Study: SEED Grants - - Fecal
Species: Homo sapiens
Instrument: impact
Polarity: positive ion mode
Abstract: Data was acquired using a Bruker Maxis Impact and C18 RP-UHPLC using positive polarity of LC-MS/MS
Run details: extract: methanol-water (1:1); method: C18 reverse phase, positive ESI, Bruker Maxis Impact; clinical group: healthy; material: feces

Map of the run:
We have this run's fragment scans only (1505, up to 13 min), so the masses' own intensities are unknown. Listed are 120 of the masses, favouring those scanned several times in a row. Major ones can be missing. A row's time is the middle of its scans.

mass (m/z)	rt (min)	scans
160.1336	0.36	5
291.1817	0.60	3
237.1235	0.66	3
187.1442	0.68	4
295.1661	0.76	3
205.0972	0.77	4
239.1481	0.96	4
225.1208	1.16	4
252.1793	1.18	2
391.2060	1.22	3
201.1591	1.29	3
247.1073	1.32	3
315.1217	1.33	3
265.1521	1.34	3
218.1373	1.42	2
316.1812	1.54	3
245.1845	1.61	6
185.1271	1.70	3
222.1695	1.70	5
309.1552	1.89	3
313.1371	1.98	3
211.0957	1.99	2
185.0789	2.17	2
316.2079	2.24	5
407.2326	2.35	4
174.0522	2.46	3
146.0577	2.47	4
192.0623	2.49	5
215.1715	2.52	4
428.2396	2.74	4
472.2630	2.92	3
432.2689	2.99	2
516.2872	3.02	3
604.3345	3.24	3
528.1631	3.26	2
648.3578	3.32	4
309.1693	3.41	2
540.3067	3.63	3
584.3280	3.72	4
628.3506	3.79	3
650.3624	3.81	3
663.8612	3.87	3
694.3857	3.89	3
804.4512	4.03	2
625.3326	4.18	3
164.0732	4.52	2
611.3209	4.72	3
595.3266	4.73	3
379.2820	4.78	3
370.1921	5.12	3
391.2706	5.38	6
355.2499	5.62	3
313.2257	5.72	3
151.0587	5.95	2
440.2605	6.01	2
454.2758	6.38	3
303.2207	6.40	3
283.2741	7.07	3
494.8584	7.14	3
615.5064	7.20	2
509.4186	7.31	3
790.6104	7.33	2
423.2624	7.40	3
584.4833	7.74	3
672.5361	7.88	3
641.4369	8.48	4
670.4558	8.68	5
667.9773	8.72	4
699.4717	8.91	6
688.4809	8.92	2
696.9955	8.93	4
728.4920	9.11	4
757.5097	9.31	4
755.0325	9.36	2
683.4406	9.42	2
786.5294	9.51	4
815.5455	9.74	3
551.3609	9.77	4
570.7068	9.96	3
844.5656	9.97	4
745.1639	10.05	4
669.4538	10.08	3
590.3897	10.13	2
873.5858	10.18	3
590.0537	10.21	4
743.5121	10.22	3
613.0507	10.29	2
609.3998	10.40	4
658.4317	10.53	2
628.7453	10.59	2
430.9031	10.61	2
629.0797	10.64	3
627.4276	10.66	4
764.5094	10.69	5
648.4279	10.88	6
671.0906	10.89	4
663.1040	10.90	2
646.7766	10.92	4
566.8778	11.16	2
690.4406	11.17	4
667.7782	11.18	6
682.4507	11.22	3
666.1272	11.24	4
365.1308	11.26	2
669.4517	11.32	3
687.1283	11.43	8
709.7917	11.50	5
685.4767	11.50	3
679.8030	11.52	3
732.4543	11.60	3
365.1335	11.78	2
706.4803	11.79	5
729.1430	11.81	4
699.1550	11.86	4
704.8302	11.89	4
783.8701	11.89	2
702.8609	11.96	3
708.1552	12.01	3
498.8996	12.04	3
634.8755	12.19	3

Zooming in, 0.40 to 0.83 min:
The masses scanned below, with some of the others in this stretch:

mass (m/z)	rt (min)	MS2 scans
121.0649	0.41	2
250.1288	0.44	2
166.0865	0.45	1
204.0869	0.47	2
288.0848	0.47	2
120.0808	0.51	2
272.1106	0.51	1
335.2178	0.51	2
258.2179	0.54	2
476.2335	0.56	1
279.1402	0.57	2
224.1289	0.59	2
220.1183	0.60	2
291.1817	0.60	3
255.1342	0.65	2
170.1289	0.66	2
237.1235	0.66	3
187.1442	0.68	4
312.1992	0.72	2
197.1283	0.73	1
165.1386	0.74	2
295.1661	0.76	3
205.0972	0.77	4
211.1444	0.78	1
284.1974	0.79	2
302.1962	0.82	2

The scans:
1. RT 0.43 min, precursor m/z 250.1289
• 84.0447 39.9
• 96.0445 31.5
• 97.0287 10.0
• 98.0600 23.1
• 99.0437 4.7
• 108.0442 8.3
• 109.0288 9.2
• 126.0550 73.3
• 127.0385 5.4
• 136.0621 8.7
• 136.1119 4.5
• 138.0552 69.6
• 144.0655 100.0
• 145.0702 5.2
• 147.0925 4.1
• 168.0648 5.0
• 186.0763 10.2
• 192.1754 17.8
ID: [M+H]+ of C10H19NO6; best candidate, uncertain: CCOC1OC(CO)C(O)C(O)C1NC(C)=O. Estimated probability 0.60. Likely class: Organooxygen compounds.
Peak assignments: 84.0447 C4H6NO+ (C6H14O5 lost) | 96.0445 C5H6NO+ | 97.0287 C5H5O2+ | 98.0600 C5H8NO+ (C5H12O5 lost) | 99.0437 C5H7O2+ (C5H13NO4 lost) | 108.0442 C6H6NO+ | 109.0288 C6H5O2+ | 126.0550 C6H8NO2+ | 127.0385 C6H7O3+ | 136.0621 C4H10NO4+ (C6H10O2 lost) | 136.1119 C9H14N+ | 138.0552 C7H8NO2+ | 144.0655 C6H10NO3+ (C4H10O3 lost) | 168.0648 C8H10NO3+ | 186.0763 C8H12NO4+
Ranked candidates for C10H19NO6 [M+H]+: CCOC1OC(CO)C(O)C(O)C1NC(C)=O: 0.60 | COC1OC(CO)C(O)C(OC)C1NC(C)=O: 0.05 | none of these: 0.35

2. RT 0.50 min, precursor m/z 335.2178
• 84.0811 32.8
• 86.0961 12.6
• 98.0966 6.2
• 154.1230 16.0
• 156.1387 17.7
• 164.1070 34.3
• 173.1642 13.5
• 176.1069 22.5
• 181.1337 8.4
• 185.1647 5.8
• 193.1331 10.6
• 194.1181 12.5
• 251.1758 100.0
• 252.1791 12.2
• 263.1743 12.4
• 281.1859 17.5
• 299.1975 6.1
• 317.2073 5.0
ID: Ion C15H31N2O6+, likely [M+H]+ of C15H30N2O6; structure open. Estimated probability 0.94.
Peak assignments: 84.0811 C5H10N+ | 86.0961 C5H12N+ | 98.0966 C6H12N+ | 154.1230 C9H16NO+ (C6H15NO5 lost) | 156.1387 C9H18NO+ (C6H13NO5 lost) | 164.1070 C10H14NO+ | 173.1642 C9H21N2O+ (C6H10O5 lost) | 176.1069 C11H14NO+ | 181.1337 C10H17N2O+ | 185.1647 C10H21N2O+ (C5H10O5 lost) | 251.1758 C14H23N2O2+ | 263.1743 C15H23N2O2+ | 281.1859 C15H25N2O3+ (3 H2O lost) | 299.1975 C15H27N2O4+ (2 H2O lost) | 317.2073 C15H29N2O5+ (H2O lost)
Ranked candidates for C15H30N2O6 [M+H]+: CCCC(=O)NCCCCCNCC(=O)C(O)C(O)C(O)CO (in silico): 0.11 | none of these: 0.89

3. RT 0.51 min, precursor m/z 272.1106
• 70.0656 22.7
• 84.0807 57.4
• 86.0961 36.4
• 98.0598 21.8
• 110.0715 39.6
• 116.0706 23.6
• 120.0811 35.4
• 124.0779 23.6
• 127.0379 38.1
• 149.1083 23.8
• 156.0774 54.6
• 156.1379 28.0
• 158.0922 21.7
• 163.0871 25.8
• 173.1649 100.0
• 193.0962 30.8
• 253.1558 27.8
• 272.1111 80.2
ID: Elutes with scan 1, and the two masses fit one molecule, C10H19NO6, as [M+H]+ there and [M+Na]+ here. From this scan alone: Low-mass fragments fit 116.0706 C5H10NO2+, 86.0961 C5H12N+, 84.0807 C5H10N+, 70.0656 C4H8N+. Commonly read as 86.0961 (leucine or isoleucine immonium), 84.0807 (lysine or pipecolate immonium), 70.0656 (proline immonium), though other structures fit.

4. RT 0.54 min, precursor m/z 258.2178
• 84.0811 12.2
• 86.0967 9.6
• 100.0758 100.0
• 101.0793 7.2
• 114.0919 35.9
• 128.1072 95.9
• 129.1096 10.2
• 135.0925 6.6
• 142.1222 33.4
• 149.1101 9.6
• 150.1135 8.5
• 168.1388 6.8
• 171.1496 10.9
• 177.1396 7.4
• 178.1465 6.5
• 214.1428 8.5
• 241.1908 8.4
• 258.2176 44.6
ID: Ion C13H28N3O2+, likely [M+H]+ of C13H27N3O2; structure open. Estimated probability 0.82.
Peak assignments: 84.0811 C5H10N+ (C8H18N2O2 lost) | 86.0967 C5H12N+ (C8H16N2O2 lost) | 100.0758 C5H10NO+ (C8H18N2O lost) | 114.0919 C6H12NO+ (C7H16N2O lost) | 128.1072 C7H14NO+ (C6H14N2O lost) | 135.0925 C8H11N2+ | 142.1222 C8H16NO+ (C5H12N2O lost) | 168.1388 C10H18NO+ (C3H10N2O lost) | 171.1496 C9H19N2O+ (C4H9NO lost) | 177.1396 C11H17N2+ | 241.1908 C13H25N2O2+ (NH3 lost) | 258.2176 C13H28N3O2+ (precursor)
Ranked candidates for C13H27N3O2 [M+H]+: CCCC(=O)NCCCCNCCCNC(C)=O (in silico): 0.12 | CCCC(=O)NCCCNCCCCNC(C)=O (in silico): 0.07 | none of these: 0.81

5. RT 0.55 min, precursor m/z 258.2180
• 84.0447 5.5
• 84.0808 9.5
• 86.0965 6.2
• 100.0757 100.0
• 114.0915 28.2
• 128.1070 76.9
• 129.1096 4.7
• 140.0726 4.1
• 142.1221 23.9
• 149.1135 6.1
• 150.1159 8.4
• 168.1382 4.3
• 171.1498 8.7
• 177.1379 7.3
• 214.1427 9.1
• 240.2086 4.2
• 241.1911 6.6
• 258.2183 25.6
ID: Ion C13H28N3O2+, likely [M+H]+ of C13H27N3O2; structure open. Estimated probability 0.82.
Peak assignments: 84.0447 C4H6NO+ (C9H22N2O lost) | 84.0808 C5H10N+ (C8H18N2O2 lost) | 86.0965 C5H12N+ (C8H16N2O2 lost) | 100.0757 C5H10NO+ (C8H18N2O lost) | 114.0915 C6H12NO+ (C7H16N2O lost) | 128.1070 C7H14NO+ (C6H14N2O lost) | 140.0726 C7H10NO2+ | 142.1221 C8H16NO+ (C5H12N2O lost) | 168.1382 C10H18NO+ (C3H10N2O lost) | 171.1498 C9H19N2O+ (C4H9NO lost) | 177.1379 C11H17N2+ | 240.2086 C13H26N3O+ (H2O lost) | 241.1911 C13H25N2O2+ (NH3 lost) | 258.2183 C13H28N3O2+ (precursor)
Ranked candidates for C13H27N3O2 [M+H]+: CCCC(=O)NCCCCNCCCNC(C)=O (in silico): 0.12 | CCCC(=O)NCCCNCCCCNC(C)=O (in silico): 0.07 | none of these: 0.81

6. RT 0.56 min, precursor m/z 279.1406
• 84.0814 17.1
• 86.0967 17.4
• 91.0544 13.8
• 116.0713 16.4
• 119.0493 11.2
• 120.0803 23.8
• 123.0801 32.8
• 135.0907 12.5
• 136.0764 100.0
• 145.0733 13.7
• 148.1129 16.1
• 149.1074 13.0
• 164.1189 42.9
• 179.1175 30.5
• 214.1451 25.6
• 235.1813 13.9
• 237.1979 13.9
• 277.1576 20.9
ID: Low-mass fragments fit 116.0713 C5H10NO2+, 86.0967 C5H12N+, 84.0814 C5H10N+. Commonly read as 86.0967 (leucine or isoleucine immonium), 84.0814 (lysine or pipecolate immonium), though other structures fit.

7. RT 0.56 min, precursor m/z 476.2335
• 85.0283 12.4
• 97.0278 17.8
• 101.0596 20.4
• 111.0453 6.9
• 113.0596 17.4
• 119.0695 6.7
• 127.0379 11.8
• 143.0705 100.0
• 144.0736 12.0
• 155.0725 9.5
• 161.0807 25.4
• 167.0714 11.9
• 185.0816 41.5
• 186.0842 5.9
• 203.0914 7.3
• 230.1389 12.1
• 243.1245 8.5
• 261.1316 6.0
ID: Ion C18H38NO13+, likely [M+NH4]+ of C18H34O13; structure open. Estimated probability 0.78.
Peak assignments: 85.0283 C4H5O2+ | 97.0278 C5H5O2+ | 101.0596 C5H9O2+ | 111.0453 C6H7O2+ | 113.0596 C6H9O2+ | 119.0695 C5H11O3+ | 127.0379 C6H7O3+ | 143.0705 C7H11O3+ | 161.0807 C7H13O4+ | 167.0714 C9H11O3+ | 185.0816 C9H13O4+ | 203.0914 C9H15O5+ | 230.1389 C11H20NO4+ | 243.1245 C12H19O5+ | 261.1316 C12H21O6+

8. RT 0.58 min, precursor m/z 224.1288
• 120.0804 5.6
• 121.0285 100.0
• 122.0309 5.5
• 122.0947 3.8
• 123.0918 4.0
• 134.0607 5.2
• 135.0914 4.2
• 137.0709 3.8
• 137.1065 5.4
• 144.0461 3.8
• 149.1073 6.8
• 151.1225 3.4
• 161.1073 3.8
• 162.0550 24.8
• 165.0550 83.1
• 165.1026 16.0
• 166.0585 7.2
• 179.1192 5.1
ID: Ion formula probably C12H18NO3+. Estimated probability 0.81. Likely class: Benzene and substituted derivatives.
Peak assignments: 120.0804 C8H10N+ (C4H8O3 lost) | 121.0285 C7H5O2+ (C5H13NO lost) | 134.0607 C8H8NO+ (C4H10O2 lost) | 162.0550 C9H8NO2+ | 165.0550 C9H9O3+ (C3H9N lost)

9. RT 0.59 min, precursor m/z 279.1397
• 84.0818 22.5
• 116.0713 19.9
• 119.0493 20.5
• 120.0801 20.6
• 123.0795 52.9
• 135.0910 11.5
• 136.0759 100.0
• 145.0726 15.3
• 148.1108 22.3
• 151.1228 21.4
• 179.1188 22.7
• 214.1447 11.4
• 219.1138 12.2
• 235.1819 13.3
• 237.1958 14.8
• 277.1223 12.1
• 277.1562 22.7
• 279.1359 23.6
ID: Low-mass fragments fit 116.0713 C5H10NO2+, 84.0818 C5H10N+. Commonly read as 84.0818 (lysine or pipecolate immonium), though other structures fit. Tentative formulas, best first: C11H23N2O4S+, score 0.43.

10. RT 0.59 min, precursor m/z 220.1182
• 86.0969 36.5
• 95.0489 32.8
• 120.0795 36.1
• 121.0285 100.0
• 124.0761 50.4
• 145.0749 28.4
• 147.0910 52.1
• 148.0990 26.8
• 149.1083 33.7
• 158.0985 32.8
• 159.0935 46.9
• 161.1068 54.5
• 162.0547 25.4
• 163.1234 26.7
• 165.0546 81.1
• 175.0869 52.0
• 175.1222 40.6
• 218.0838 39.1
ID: [M+H]+ of C9H17NO5, probably pantothenic acid, CC(C)(CO)C(O)C(=O)NCCC(=O)O. This scan alone may not settle the call. Estimated probability 0.74.
Peak assignments: 86.0969 C5H12N+ (C4H6O5 lost) | 95.0489 C6H7O+ | 120.0795 C8H10N+ | 121.0285 C7H5O2+ | 124.0761 C7H10NO+ | 148.0990 C6H14NO3+ (piece *NC(=O)C(O)C(C)(C)CO)
Ranked candidates for C9H17NO5 [M+H]+: pantothenic acid, CC(C)(CO)C(O)C(=O)NCCC(=O)O: 0.74 | 3-[(3,5-dihydroxy-3-methylpentanoyl)amino]propanoic acid, CC(O)(CCO)CC(=O)NCCC(=O)O: 0.03 | none of these: 0.23

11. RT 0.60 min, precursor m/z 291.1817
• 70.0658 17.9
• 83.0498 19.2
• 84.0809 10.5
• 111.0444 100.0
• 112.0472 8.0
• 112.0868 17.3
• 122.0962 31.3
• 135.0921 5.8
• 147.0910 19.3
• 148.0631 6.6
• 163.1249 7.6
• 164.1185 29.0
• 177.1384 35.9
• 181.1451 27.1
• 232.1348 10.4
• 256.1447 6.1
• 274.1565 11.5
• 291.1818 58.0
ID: C15H23N4O2+ fits the precursor's mass; [M+H]+ of C15H22N4O2. Structure not assigned.
Peak assignments: 70.0658 C4H8N+ | 83.0498 C5H7O+ | 84.0809 C5H10N+ | 111.0444 C6H7O2+ (C9H16N4 lost) | 112.0868 C5H10N3+ (C10H13NO2 lost) | 122.0962 C8H12N+ (C7H11N3O2 lost) | 135.0921 C8H11N2+ (C7H12N2O2 lost) | 147.0910 C9H11N2+ (C6H12N2O2 lost) | 163.1249 C10H15N2+ (C5H8N2O2 lost) | 164.1185 C9H14N3+ (C6H9NO2 lost) | 177.1384 C11H17N2+ (C4H6N2O2 lost) | 181.1451 C9H17N4+ (C6H6O2 lost) | 232.1348 C14H18NO2+ (CH5N3 lost) | 256.1447 C15H18N3O+ (H2O + NH3 lost) | 274.1565 C15H20N3O2+ (NH3 lost) | 291.1818 C15H23N4O2+ (precursor)

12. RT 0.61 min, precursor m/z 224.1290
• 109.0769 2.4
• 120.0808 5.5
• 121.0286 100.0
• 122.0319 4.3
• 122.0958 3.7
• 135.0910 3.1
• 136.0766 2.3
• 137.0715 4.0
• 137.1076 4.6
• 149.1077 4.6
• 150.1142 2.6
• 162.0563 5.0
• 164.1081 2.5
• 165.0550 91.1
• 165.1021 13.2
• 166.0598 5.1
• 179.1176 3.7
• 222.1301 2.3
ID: Ion C12H18NO3+, likely [M]+ of C12H18NO3; structure open. Estimated probability 0.72.
Peak assignments: 120.0808 C8H10N+ (C4H8O3 lost) | 121.0286 C7H5O2+ (C5H13NO lost) | 162.0563 C9H8NO2+ | 165.0550 C9H9O3+ (C3H9N lost)
Ranked candidates for C12H18NO3 [M]+: 4-Hydroxybenzoylcholine, C[N+](C)(C)CCOC(=O)c1ccc(O)cc1: 0.29 | none of these: 0.71

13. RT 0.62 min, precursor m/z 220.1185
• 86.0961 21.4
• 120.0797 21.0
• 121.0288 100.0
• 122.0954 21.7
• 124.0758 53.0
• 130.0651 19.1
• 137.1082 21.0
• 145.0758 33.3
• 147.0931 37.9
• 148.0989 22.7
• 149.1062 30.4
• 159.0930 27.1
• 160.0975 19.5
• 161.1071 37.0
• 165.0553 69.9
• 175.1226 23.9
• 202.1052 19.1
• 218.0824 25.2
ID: [M+H]+ of C9H17NO5, probably pantothenic acid, CC(C)(CO)C(O)C(=O)NCCC(=O)O. This scan alone may not settle the call. Estimated probability 0.73.
Peak assignments: 86.0961 C5H12N+ (C4H6O5 lost) | 120.0797 C8H10N+ | 121.0288 C7H5O2+ | 122.0954 C8H12N+ | 124.0758 C7H10NO+ | 130.0651 C9H8N+ | 148.0989 C6H14NO3+ (piece *NC(=O)C(O)C(C)(C)CO) | 160.0975 C7H14NO3+ (piece *CNC(=O)C(O)C(C)(C)CO)
Ranked candidates for C9H17NO5 [M+H]+: pantothenic acid, CC(C)(CO)C(O)C(=O)NCCC(=O)O: 0.73 | 3-[(3,5-dihydroxy-3-methylpentanoyl)amino]propanoic acid, CC(O)(CCO)CC(=O)NCCC(=O)O: 0.03 | none of these: 0.24

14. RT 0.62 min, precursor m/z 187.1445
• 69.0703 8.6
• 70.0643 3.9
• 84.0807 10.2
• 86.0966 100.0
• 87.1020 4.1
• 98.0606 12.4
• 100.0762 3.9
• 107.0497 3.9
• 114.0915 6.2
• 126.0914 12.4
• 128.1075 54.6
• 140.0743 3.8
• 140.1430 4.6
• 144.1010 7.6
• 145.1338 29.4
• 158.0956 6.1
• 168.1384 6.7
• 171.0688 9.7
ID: Ion C9H19N2O2+, likely [M+H]+ of C9H18N2O2; structure open. Estimated probability 0.93. Likely class: Carboxylic acids and derivatives.
Peak assignments: 69.0703 C5H9+ (C4H10N2O2 lost) | 84.0807 C5H10N+ (C4H9NO2 lost) | 86.0966 C5H12N+ (C4H7NO2 lost) | 98.0606 C5H8NO+ (C4H11NO lost) | 114.0915 C6H12NO+ (C3H7NO lost) | 126.0914 C7H12NO+ (C2H7NO lost) | 128.1075 C7H14NO+ (C2H5NO lost) | 144.1010 C7H14NO2+ (C2H5N lost) | 145.1338 C7H17N2O+ (C2H2O lost)

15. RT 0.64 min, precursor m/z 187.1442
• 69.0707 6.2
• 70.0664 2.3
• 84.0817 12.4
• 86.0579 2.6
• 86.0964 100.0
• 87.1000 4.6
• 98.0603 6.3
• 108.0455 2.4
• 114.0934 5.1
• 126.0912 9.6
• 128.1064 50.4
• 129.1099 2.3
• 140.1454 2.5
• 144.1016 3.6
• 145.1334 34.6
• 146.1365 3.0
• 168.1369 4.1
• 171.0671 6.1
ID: Formula C9H18N2O2, ion [M+H]+. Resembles N-(5-acetamidopentyl)acetamide (CC(=O)NCCCCCNC(C)=O) but not peak for peak; possibly an isomer. Belongs to Organic acids and derivatives / Carboxylic acids and derivatives.
Peak assignments: 86.0964 C5H12N+ (C4H7NO2 lost) | 128.1064 C7H14NO+ (C2H5NO lost) | 145.1334 C7H17N2O+ (C2H2O lost)

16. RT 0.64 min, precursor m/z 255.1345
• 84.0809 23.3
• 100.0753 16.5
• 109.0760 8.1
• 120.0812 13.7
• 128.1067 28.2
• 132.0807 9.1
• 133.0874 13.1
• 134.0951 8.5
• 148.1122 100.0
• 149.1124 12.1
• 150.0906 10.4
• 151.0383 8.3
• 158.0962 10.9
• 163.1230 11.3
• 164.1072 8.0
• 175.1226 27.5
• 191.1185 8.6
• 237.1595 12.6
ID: Ion C12H19N2O4+, likely [M+H]+ of C12H18N2O4; structure open. Estimated probability 0.84.
Peak assignments: 84.0809 C5H10N+ (C7H9NO4 lost) | 100.0753 C5H10NO+ (C7H9NO3 lost) | 109.0760 C6H9N2+ (C6H10O4 lost) | 120.0812 C8H10N+ (C4H9NO4 lost) | 128.1067 C7H14NO+ (C5H5NO3 lost) | 132.0807 C9H10N+ (C3H9NO4 lost) | 133.0874 C6H13O3+ (C6H6N2O lost) | 134.0951 C9H12N+ (C3H7NO4 lost) | 148.1122 C10H14N+ (C2H5NO4 lost) | 150.0906 C9H12NO+ (C3H7NO3 lost) | 151.0383 C8H7O3+ (C4H12N2O lost) | 158.0962 C11H12N+ | 163.1230 C10H15N2+ (C2H4O4 lost) | 164.1072 C10H14NO+ (C2H5NO3 lost) | 175.1226 C11H15N2+ (CH4O4 lost) | 191.1185 C11H15N2O+ (CH2O2 + H2O lost)

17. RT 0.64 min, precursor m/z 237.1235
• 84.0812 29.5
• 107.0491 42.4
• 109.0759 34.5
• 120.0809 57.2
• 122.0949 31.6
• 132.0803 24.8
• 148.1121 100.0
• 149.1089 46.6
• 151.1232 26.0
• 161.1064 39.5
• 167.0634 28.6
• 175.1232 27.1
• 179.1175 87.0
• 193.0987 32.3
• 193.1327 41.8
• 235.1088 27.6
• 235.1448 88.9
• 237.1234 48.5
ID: Ion formula probably C12H17N2O3+. Estimated probability 0.55.
Peak assignments: 84.0812 C5H10N+ (C7H7NO3 lost) | 107.0491 C7H7O+ (C5H10N2O2 lost) | 109.0759 C6H9N2+ (C6H8O3 lost) | 120.0809 C8H10N+ (C4H7NO3 lost) | 122.0949 C8H12N+ (C4H5NO3 lost) | 132.0803 C9H10N+ (C3H7NO3 lost) | 148.1121 C10H14N+ (C2H3NO3 lost) | 149.1089 C9H13N2+ (C3H4O3 lost) | 151.1232 C9H15N2+ (C3H2O3 lost) | 161.1064 C10H13N2+ (C2H4O3 lost) | 175.1232 C11H15N2+ (CH2O3 lost) | 179.1175 C10H15N2O+ (C2H2O2 lost) | 193.0987 C10H13N2O2+ (C2H4O lost) | 193.1327 C11H17N2O+ (CO2 lost) | 237.1234 C12H17N2O3+ (precursor)

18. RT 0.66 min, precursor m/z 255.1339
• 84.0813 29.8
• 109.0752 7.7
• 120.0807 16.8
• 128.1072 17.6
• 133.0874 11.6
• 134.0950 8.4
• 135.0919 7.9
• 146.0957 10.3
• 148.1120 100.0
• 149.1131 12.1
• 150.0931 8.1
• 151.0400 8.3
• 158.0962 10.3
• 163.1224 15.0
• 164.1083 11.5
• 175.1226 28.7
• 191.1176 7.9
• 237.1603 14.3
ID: Ion C12H19N2O4+, likely [M+H]+ of C12H18N2O4; structure open. Estimated probability 0.86.
Peak assignments: 84.0813 C5H10N+ (C7H9NO4 lost) | 109.0752 C6H9N2+ (C6H10O4 lost) | 120.0807 C8H10N+ (C4H9NO4 lost) | 128.1072 C7H14NO+ (C5H5NO3 lost) | 133.0874 C6H13O3+ (C6H6N2O lost) | 134.0950 C9H12N+ (C3H7NO4 lost) | 135.0919 C8H11N2+ (C4H8O4 lost) | 146.0957 C10H12N+ (C2H7NO4 lost) | 148.1120 C10H14N+ (C2H5NO4 lost) | 150.0931 C9H12NO+ (C3H7NO3 lost) | 151.0400 C8H7O3+ (C4H12N2O lost) | 158.0962 C11H12N+ | 163.1224 C10H15N2+ (C2H4O4 lost) | 164.1083 C10H14NO+ (C2H5NO3 lost) | 175.1226 C11H15N2+ (CH4O4 lost) | 191.1176 C11H15N2O+ (CH2O2 + H2O lost)

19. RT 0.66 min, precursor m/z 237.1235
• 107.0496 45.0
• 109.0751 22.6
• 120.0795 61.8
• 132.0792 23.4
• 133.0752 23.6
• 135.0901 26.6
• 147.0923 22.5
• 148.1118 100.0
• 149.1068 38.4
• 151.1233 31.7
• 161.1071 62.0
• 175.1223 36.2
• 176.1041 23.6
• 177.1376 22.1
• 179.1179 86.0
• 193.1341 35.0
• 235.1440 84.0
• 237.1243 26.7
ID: Ion C12H17N2O3+, likely [M+H]+ of C12H16N2O3; structure open. Estimated probability 0.73.
Peak assignments: 107.0496 C7H7O+ (C5H10N2O2 lost) | 109.0751 C6H9N2+ (C6H8O3 lost) | 120.0795 C8H10N+ (C4H7NO3 lost) | 133.0752 C8H9N2+ (C4H8O3 lost) | 147.0923 C9H11N2+ (C3H6O3 lost) | 148.1118 C10H14N+ (C2H3NO3 lost) | 149.1068 C9H13N2+ (C3H4O3 lost) | 151.1233 C9H15N2+ (C3H2O3 lost) | 161.1071 C10H13N2+ (C2H4O3 lost) | 175.1223 C11H15N2+ (CH2O3 lost) | 179.1179 C10H15N2O+ (C2H2O2 lost) | 193.1341 C11H17N2O+ (CO2 lost) | 237.1243 C12H17N2O3+ (precursor)

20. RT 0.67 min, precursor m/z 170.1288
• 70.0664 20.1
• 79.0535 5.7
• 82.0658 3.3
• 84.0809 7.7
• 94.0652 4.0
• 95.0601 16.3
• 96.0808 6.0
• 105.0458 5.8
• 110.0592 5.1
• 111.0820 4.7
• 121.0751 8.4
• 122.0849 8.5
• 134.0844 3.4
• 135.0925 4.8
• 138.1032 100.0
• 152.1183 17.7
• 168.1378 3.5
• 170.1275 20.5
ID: Ion C8H16N3O+, likely [M+H]+ of C8H15N3O; structure open. Estimated probability 0.93.
Peak assignments: 70.0664 C4H8N+ (C4H8N2O lost) | 79.0535 C6H7+ (C2H9N3O lost) | 84.0809 C5H10N+ (C3H6N2O lost) | 95.0601 C5H7N2+ (C3H9NO lost) | 96.0808 C6H10N+ (C2H6N2O lost) | 110.0592 C6H8NO+ (C2H8N2 lost) | 111.0820 C7H11O+ (CH5N3 lost) | 121.0751 C7H9N2+ | 135.0925 C8H11N2+ (H2O + NH3 lost) | 138.1032 C7H12N3+ (CH4O lost) | 152.1183 C8H14N3+ (H2O lost) | 170.1275 C8H16N3O+ (precursor)

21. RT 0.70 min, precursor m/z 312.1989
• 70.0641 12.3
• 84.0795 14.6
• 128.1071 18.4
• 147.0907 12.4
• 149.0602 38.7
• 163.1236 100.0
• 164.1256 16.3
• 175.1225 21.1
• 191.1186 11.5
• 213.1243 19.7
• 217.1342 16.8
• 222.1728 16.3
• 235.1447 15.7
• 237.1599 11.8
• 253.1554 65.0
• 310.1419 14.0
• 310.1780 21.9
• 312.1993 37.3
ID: Low-mass fragments fit 84.0795 C5H10N+, 70.0641 C4H8N+.

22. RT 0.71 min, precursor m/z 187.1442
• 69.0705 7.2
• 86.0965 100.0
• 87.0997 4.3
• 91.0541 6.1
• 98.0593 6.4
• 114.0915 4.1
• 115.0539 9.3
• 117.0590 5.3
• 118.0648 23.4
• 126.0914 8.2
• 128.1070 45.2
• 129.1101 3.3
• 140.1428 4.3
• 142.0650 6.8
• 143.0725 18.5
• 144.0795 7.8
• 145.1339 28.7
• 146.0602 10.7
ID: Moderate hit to N-(5-acetamidopentyl)acetamide, CC(=O)NCCCCCNC(C)=O; C9H18N2O2 as [M+H]+. The formula is firmer than the structure. Class: Carboxylic acids and derivatives.
Peak assignments: 69.0705 C5H9+ (C4H10N2O2 lost) | 86.0965 C5H12N+ (C4H7NO2 lost) | 114.0915 C6H12NO+ (C3H7NO lost) | 128.1070 C7H14NO+ (C2H5NO lost) | 145.1339 C7H17N2O+ (C2H2O lost)

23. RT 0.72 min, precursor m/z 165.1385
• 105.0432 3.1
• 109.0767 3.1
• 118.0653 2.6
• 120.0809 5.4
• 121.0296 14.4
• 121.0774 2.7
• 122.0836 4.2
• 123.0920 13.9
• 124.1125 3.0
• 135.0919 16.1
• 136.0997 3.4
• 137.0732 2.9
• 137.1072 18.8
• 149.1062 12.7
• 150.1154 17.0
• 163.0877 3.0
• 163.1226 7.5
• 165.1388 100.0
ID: Ion C10H17N2+, likely [M+H]+ of C10H16N2; structure open. Estimated probability 0.80.
Peak assignments: 109.0767 C6H9N2+ (C4H8 lost) | 120.0809 C8H10N+ (C2H7N lost) | 121.0774 C7H9N2+ (C3H8 lost) | 123.0920 C7H11N2+ (C3H6 lost) | 124.1125 C8H14N+ (C2H3N lost) | 135.0919 C8H11N2+ (C2H6 lost) | 137.1072 C8H13N2+ (C2H4 lost) | 149.1062 C9H13N2+ (CH4 lost) | 165.1388 C10H17N2+ (precursor)

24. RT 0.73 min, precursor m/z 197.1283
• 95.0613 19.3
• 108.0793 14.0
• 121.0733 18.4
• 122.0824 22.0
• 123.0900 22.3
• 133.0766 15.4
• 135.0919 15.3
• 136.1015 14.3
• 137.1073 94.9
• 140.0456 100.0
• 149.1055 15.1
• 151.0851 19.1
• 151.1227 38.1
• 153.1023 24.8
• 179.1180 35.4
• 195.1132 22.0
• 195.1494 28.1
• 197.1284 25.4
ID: Ion formula probably C10H17N2O2+. Estimated probability 0.59.
Peak assignments: 95.0613 C5H7N2+ (C5H10O2 lost) | 108.0793 C7H10N+ (C3H7NO2 lost) | 133.0766 C8H9N2+ | 135.0919 C8H11N2+ (C2H6O2 lost) | 137.1073 C8H13N2+ (C2H4O2 lost) | 151.0851 C8H11N2O+ (C2H6O lost) | 151.1227 C9H15N2+ (CH2O2 lost) | 153.1023 C8H13N2O+ (C2H4O lost) | 179.1180 C10H15N2O+ (H2O lost) | 197.1284 C10H17N2O2+ (precursor)

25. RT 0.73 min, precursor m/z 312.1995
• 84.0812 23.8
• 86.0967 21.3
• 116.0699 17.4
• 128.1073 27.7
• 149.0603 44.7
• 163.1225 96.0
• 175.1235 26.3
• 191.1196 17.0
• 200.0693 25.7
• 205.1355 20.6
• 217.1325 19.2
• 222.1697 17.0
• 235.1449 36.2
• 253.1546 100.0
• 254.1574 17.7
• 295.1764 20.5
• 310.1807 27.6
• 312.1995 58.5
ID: Low-mass fragments fit 116.0699 C5H10NO2+, 86.0967 C5H12N+, 84.0812 C5H10N+. Commonly read as 86.0967 (leucine or isoleucine immonium), 84.0812 (lysine or pipecolate immonium), though other structures fit.

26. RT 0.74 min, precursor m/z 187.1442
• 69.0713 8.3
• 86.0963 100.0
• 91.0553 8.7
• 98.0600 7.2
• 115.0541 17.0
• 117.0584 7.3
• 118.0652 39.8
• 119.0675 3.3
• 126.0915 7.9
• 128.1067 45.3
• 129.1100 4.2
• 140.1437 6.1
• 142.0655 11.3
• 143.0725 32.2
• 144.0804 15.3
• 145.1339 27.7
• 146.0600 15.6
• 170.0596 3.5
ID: [M+H]+ of C9H18N2O2; best candidate, uncertain: N-(5-acetamidopentyl)acetamide, CC(=O)NCCCCCNC(C)=O. Estimated probability 0.64. Likely class: Carboxylic acids and derivatives.
Peak assignments: 69.0713 C5H9+ (C4H10N2O2 lost) | 86.0963 C5H12N+ (C4H7NO2 lost) | 91.0553 C7H7+ | 98.0600 C5H8NO+ (C4H11NO lost) | 126.0915 C7H12NO+ (C2H7NO lost) | 128.1067 C7H14NO+ (C2H5NO lost) | 145.1339 C7H17N2O+ (C2H2O lost)
Ranked candidates for C9H18N2O2 [M+H]+: N-(5-acetamidopentyl)acetamide, CC(=O)NCCCCCNC(C)=O: 0.64 | none of these: 0.36

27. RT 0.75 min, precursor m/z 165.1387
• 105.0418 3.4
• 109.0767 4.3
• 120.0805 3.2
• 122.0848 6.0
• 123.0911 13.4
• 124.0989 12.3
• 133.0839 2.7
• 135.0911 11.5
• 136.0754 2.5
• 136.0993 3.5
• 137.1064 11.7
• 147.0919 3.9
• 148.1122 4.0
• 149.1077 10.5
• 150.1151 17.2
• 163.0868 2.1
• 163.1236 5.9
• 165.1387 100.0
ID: Composition C10H17N2+; not identified further. Estimated probability 0.95.
Peak assignments: 109.0767 C6H9N2+ (C4H8 lost) | 120.0805 C8H10N+ (C2H7N lost) | 123.0911 C7H11N2+ (C3H6 lost) | 135.0911 C8H11N2+ (C2H6 lost) | 137.1064 C8H13N2+ (C2H4 lost) | 148.1122 C10H14N+ (NH3 lost) | 149.1077 C9H13N2+ (CH4 lost) | 165.1387 C10H17N2+ (precursor)

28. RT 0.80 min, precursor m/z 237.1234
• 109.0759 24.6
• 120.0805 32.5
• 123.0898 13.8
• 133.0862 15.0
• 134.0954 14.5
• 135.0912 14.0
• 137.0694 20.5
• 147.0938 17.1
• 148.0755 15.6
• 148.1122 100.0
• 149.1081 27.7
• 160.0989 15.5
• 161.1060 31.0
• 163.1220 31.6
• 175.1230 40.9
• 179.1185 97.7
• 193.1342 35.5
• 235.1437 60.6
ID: Ion C12H17N2O3+, likely [M+H]+ of C12H16N2O3; structure open. Estimated probability 0.75.
Peak assignments: 109.0759 C6H9N2+ (C6H8O3 lost) | 120.0805 C8H10N+ (C4H7NO3 lost) | 134.0954 C9H12N+ (C3H5NO3 lost) | 135.0912 C8H11N2+ (C4H6O3 lost) | 137.0694 C7H9N2O+ (C5H8O2 lost) | 147.0938 C9H11N2+ (C3H6O3 lost) | 148.0755 C9H10NO+ (C3H7NO2 lost) | 148.1122 C10H14N+ (C2H3NO3 lost) | 149.1081 C9H13N2+ (C3H4O3 lost) | 160.0989 C7H14NO3+ (C5H3N lost) | 161.1060 C10H13N2+ (C2H4O3 lost) | 163.1220 C10H15N2+ (C2H2O3 lost) | 175.1230 C11H15N2+ (CH2O3 lost) | 179.1185 C10H15N2O+ (C2H2O2 lost) | 193.1342 C11H17N2O+ (CO2 lost)

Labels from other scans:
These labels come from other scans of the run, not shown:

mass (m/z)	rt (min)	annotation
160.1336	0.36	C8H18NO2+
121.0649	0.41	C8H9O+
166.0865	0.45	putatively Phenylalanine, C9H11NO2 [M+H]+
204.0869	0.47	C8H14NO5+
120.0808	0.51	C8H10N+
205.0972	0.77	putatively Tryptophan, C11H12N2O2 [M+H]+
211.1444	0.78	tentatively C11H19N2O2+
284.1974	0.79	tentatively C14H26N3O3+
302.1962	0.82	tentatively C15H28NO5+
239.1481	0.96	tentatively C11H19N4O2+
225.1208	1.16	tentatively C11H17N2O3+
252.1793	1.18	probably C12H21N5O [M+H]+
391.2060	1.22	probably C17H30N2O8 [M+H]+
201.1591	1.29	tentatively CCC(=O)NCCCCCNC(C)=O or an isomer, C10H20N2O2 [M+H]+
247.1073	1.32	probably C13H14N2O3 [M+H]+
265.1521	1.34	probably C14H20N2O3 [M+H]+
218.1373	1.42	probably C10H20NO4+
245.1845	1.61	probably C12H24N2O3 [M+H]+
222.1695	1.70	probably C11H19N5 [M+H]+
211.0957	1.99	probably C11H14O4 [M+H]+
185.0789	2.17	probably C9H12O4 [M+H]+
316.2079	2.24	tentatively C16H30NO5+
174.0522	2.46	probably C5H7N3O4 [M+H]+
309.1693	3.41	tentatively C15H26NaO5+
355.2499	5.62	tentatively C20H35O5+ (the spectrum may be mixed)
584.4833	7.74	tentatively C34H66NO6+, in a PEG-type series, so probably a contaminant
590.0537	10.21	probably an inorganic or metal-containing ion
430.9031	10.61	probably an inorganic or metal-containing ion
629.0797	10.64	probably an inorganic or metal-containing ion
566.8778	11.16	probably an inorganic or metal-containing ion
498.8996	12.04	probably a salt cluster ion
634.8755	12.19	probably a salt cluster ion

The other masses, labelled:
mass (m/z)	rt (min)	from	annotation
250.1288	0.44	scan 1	tentatively CCOC1OC(CO)C(O)C(O)C1NC(C)=O, C10H19NO6 [M+H]+
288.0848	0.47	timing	probably [M+K]+ of the molecule that gives 250.1288 (tentatively CCOC1OC(CO)C(O)C(O)C1NC(C)=O)
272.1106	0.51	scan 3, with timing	probably [M+Na]+ of the molecule that gives 250.1288 (tentatively CCOC1OC(CO)C(O)C(O)C1NC(C)=O)
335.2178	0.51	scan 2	probably C15H30N2O6 [M+H]+
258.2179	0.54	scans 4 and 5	probably C13H27N3O2 [M+H]+
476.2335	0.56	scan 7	probably C18H34O13 [M+NH4]+
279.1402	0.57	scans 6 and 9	unknown
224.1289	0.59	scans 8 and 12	probably C12H18NO3 [M]+
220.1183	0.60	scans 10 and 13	likely pantothenic acid, C9H17NO5 [M+H]+
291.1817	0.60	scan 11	probably C15H22N4O2 [M+H]+
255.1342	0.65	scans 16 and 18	probably C12H18N2O4 [M+H]+
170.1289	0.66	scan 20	probably C8H15N3O [M+H]+
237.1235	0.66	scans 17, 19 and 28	probably C12H16N2O3 [M+H]+
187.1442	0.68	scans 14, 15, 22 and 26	tentatively N-(5-acetamidopentyl)acetamide or an isomer, C9H18N2O2 [M+H]+
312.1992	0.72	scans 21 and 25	unknown
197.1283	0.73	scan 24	tentatively C10H17N2O2+
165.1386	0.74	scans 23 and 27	probably C10H16N2 [M+H]+
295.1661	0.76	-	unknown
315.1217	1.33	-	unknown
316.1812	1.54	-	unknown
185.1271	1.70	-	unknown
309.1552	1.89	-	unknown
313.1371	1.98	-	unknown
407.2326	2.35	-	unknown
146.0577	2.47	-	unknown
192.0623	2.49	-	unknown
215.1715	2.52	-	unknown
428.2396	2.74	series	likely an ethoxylated polymer, one of a series 44.026 Da apart in neutral mass
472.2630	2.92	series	likely an ethoxylated polymer, one of a series 44.026 Da apart in neutral mass
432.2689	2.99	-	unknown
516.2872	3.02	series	likely an ethoxylated polymer, one of a series 44.026 Da apart in neutral mass
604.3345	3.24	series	likely an ethoxylated polymer, one of a series 44.026 Da apart in neutral mass
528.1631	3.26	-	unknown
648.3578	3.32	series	likely an ethoxylated polymer, one of a series 44.026 Da apart in neutral mass
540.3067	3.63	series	likely an ethoxylated polymer, one of a series 44.026 Da apart in neutral mass
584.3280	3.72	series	likely an ethoxylated polymer, one of a series 44.026 Da apart in neutral mass
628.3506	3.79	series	likely an ethoxylated polymer, one of a series 44.026 Da apart in neutral mass
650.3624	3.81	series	likely an ethoxylated polymer, one of a series 44.026 Da apart in neutral mass
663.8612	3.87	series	likely an ethoxylated polymer, one of a series 44.026 Da apart in neutral mass
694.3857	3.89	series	likely an ethoxylated polymer, one of a series 44.026 Da apart in neutral mass
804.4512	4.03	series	likely an ethoxylated polymer, one of a series 44.026 Da apart in neutral mass
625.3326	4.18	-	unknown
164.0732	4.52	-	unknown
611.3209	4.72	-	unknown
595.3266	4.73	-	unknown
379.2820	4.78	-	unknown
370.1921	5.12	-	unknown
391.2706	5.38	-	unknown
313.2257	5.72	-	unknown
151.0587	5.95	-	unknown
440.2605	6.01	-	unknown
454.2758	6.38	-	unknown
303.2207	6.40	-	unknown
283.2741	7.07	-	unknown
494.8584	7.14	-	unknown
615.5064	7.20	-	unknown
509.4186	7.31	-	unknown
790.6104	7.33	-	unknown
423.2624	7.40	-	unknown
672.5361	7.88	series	likely an ethoxylated polymer, one of a series 44.026 Da apart in neutral mass
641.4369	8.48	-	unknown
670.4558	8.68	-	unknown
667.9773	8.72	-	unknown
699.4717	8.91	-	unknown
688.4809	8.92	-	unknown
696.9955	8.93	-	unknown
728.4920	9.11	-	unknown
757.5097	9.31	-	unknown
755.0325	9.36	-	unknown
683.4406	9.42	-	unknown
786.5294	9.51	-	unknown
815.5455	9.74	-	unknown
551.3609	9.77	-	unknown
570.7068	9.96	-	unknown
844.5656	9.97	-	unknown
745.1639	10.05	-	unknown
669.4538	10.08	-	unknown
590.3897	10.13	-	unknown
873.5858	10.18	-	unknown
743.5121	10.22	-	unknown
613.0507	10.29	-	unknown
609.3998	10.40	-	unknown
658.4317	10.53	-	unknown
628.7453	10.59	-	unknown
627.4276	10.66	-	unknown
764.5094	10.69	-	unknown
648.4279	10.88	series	likely an ethoxylated polymer, one of a series 44.026 Da apart in neutral mass
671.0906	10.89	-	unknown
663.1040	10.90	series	likely an ethoxylated polymer, one of a series 44.026 Da apart in neutral mass
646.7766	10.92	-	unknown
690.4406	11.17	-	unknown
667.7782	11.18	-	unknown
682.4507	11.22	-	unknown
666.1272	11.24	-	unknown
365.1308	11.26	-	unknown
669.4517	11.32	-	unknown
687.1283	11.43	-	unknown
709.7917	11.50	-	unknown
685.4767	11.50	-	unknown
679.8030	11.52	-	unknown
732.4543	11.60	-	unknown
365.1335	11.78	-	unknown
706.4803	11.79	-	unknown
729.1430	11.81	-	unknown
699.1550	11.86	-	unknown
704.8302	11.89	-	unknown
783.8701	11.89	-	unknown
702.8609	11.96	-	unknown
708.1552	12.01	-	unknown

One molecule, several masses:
- At 0.44 min, 3 masses probably come from one molecule, tentatively CCOC1OC(CO)C(O)C(O)C1NC(C)=O (C10H19NO6): 250.1288 [M+H]+, 272.1106 [M+Na]+ and 288.0848 [M+K]+.